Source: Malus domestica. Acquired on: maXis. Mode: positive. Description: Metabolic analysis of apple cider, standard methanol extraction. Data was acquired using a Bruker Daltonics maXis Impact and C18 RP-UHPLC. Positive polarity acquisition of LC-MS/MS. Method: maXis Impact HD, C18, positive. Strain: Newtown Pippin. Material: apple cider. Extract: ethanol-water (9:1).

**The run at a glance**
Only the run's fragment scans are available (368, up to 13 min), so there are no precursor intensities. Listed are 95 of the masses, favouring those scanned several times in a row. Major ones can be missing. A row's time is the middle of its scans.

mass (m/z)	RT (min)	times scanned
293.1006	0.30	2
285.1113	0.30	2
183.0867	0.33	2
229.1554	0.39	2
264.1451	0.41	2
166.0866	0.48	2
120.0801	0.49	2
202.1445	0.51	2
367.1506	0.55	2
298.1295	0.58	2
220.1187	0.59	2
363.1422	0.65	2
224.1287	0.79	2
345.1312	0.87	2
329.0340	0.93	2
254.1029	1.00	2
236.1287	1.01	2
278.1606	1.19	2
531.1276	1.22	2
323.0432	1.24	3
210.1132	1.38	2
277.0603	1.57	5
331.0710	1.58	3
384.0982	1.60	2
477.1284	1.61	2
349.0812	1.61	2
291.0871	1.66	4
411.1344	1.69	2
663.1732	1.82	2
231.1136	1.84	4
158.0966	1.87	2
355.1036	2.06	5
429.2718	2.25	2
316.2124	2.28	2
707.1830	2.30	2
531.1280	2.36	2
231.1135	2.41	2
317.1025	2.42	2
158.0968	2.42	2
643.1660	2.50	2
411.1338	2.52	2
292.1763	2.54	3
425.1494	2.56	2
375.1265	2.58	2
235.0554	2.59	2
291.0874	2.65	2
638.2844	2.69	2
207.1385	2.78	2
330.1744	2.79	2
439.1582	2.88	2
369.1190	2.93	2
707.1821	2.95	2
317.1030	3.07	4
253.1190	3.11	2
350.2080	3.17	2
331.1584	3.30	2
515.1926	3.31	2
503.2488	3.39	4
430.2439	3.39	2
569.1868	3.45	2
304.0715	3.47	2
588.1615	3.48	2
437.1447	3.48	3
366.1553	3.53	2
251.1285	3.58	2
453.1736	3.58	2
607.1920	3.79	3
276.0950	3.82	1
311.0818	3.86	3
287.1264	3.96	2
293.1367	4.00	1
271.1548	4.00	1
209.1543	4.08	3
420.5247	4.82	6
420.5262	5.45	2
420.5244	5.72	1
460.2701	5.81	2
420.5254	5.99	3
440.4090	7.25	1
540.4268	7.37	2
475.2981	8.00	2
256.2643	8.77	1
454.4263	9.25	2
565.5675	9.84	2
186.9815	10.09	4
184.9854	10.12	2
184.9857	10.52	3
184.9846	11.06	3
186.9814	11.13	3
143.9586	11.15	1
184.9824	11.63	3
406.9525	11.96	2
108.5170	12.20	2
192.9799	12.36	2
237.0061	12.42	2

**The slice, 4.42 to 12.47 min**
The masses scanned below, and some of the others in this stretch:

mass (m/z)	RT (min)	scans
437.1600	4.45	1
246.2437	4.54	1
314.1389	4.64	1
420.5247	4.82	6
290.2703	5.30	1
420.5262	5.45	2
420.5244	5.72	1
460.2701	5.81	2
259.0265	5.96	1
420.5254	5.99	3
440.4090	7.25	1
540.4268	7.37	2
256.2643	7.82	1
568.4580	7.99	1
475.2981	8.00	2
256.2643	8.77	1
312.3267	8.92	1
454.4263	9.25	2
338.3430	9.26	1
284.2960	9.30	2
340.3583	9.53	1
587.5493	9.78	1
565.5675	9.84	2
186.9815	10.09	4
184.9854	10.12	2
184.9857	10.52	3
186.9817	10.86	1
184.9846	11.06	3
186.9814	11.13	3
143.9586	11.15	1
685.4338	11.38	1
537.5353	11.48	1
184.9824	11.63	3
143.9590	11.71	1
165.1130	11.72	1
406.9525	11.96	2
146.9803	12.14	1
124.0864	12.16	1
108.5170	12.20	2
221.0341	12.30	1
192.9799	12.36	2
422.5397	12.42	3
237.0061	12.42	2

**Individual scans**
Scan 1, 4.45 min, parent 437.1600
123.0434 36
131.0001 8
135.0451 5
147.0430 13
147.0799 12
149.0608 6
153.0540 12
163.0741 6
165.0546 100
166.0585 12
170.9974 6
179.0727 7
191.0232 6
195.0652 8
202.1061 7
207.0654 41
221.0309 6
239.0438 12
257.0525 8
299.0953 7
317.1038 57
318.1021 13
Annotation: Ranked ion formulas (unconfirmed): C17H29N2O9S+ 0.20. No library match.

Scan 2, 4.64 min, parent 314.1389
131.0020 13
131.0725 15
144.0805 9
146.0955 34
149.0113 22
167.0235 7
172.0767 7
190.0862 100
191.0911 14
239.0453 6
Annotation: Ion C18H20NO4+, likely [M+H]+ of C18H19NO4; structure open.
Fragment ions:
  190.0862 C11H12NO2+
  146.0955 C10H12N+
  144.0805 C10H10N+
  131.0725 C9H9N+•

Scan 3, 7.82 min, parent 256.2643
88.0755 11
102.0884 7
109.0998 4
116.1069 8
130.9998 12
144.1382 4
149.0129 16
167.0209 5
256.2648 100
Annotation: Small ions: 144.1382 C8H18NO+, 116.1069 C6H14NO+, 88.0755 C4H10NO+. Formula: undetermined. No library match.

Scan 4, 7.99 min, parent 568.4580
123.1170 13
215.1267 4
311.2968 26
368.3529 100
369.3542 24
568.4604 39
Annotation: Ion C33H62NO6+, likely [M+H]+ of C33H61NO6; structure open.
Structure candidates for C33H61NO6 [M+H]+, most likely first:
  CCCCCCCCCCCCCCCCCC(=O)OCCN1C(C)(C)CC(OC(=O)CCC(=O)O)CC1(C)C (in silico) (0.21)
  something else (0.79)
Fragment ions:
  568.4604 precursor
  368.3529 C23H46NO2+
  215.1267 C11H19O4+
  123.1170 C9H15+

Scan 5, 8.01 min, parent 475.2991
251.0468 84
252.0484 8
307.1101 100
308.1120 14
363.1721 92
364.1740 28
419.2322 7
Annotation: Ion C28H44O4P+, likely [M+H]+ of C28H43O4P; structure open. Class: Organic phosphoric acids and derivatives.
Fragment ions:
  419.2322 C24H36O4P+ loss of C4H8
  363.1721 C20H28O4P+
  251.0468 C12H12O4P+

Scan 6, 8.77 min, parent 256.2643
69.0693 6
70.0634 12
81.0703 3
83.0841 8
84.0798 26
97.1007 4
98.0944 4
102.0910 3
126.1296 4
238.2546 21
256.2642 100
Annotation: Ion formula C16H34NO+; adduct and structure open. This scan alone may not settle the call.

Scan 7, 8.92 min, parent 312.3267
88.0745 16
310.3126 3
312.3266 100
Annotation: Ion formula C20H42NO+; adduct and structure open. This scan alone may not settle the call.

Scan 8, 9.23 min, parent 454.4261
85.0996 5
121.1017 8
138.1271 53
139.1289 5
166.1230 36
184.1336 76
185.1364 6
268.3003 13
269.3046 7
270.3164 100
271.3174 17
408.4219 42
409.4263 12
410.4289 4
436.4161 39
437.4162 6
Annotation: Small ions: 166.1230 C10H16NO+, 138.1271 C9H16N+. Formula: undetermined. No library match.

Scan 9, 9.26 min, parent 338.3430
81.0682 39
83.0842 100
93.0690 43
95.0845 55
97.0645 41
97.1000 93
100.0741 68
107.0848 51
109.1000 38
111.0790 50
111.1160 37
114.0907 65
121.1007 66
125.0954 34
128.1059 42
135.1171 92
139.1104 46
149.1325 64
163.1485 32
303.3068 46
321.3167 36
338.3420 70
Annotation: Ion formula C22H44NO+; adduct and structure open. This scan alone may not settle the call.
Fragment ions:
  338.3420 precursor
  163.1485 C12H19+
  149.1325 C11H17+
  135.1171 C10H15+
  128.1059 C7H14NO+
  125.0954 C8H13O+
  121.1007 C9H13+
  114.0907 C6H12NO+
  111.1160 C8H15+
  109.1000 C8H13+
  107.0848 C8H11+
  97.0645 C6H9O+
  95.0845 C7H11+
  93.0690 C7H9+

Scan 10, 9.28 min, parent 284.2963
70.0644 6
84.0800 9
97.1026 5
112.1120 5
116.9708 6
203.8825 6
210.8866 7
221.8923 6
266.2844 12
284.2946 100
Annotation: Ion C18H38NO+, likely [M+H]+ of C18H37NO; structure open.
Fragment ions:
  284.2946 precursor
  266.2844 C18H36N+ loss of H2O
  112.1120 C7H14N+
  84.0800 C5H10N+
  70.0644 C4H8N+

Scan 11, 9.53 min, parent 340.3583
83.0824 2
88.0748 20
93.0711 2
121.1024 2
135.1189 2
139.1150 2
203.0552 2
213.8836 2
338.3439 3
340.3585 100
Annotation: Ion C22H46NO+, likely [M+H]+ of C22H45NO; structure open. This scan alone may not settle the call.
Structure candidates for C22H45NO [M+H]+, most likely first:
  4-octadecylmorpholine, CCCCCCCCCCCCCCCCCCN1CCOCC1 (0.13)
  something else (0.87)
Fragment ions:
  340.3585 precursor
  88.0748 C4H10NO+

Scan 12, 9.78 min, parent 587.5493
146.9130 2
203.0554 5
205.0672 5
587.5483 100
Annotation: Ion formula C36H72N2NaO2+; adduct and structure open. Another ion of the same compound would help confirm this.

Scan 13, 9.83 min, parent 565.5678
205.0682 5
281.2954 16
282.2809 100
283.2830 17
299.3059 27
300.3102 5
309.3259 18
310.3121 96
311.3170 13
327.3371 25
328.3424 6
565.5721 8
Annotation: Ion formula probably C36H73N2O2+. This spectrum alone may not be enough to confirm it.

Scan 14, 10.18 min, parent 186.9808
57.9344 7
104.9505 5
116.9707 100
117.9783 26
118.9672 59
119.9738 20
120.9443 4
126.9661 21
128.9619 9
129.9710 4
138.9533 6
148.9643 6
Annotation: Likely inorganic or metal-containing ion.

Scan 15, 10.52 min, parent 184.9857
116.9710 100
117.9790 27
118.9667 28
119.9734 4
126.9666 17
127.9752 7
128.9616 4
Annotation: Likely inorganic or metal-containing ion.

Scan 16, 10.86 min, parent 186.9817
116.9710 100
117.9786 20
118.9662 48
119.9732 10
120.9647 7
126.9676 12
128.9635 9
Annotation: Likely inorganic or metal-containing ion.

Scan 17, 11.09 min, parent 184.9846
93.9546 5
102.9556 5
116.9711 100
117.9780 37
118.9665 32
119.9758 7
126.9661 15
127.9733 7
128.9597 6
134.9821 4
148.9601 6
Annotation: Likely inorganic or metal-containing ion.

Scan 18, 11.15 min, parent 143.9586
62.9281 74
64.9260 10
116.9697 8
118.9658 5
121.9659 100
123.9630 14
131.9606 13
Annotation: Likely inorganic or metal-containing ion.

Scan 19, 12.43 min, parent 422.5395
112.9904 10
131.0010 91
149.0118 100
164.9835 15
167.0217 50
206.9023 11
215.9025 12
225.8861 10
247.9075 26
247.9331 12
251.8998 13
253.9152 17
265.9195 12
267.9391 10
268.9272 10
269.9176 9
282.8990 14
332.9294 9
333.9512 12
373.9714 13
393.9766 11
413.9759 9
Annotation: Likely inorganic or metal-containing ion.

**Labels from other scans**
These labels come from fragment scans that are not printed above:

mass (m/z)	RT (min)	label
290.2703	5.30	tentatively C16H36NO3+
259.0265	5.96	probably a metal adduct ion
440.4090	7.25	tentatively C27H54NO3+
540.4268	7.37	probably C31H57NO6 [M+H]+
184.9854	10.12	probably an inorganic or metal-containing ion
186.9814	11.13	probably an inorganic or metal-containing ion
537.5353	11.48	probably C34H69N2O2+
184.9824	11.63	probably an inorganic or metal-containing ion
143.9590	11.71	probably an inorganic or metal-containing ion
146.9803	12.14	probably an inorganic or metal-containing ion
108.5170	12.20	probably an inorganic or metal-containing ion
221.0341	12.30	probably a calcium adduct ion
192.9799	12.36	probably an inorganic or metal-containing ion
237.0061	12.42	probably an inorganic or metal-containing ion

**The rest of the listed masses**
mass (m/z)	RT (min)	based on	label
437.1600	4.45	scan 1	no label
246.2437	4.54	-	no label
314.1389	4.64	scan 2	probably C18H19NO4 [M+H]+
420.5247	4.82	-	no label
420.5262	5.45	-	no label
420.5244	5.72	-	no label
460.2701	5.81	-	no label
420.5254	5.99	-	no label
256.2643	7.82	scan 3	no label
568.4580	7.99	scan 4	probably C33H61NO6 [M+H]+
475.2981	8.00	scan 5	probably C28H43O4P [M+H]+
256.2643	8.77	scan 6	probably C16H34NO+
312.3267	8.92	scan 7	probably C20H42NO+
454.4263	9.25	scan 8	no label
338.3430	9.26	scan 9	probably C22H44NO+
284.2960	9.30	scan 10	probably C18H37NO [M+H]+
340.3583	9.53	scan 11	probably C22H45NO [M+H]+
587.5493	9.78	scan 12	probably C36H72N2NaO2+
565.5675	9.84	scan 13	tentatively C36H73N2O2+
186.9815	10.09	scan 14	probably an inorganic or metal-containing ion
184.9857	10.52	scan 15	probably an inorganic or metal-containing ion
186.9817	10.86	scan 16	probably an inorganic or metal-containing ion
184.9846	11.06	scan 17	probably an inorganic or metal-containing ion
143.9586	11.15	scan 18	probably an inorganic or metal-containing ion
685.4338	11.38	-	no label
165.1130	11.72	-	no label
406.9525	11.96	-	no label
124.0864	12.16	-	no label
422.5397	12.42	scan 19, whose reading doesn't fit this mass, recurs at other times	no label (perhaps background, or a peak's tail)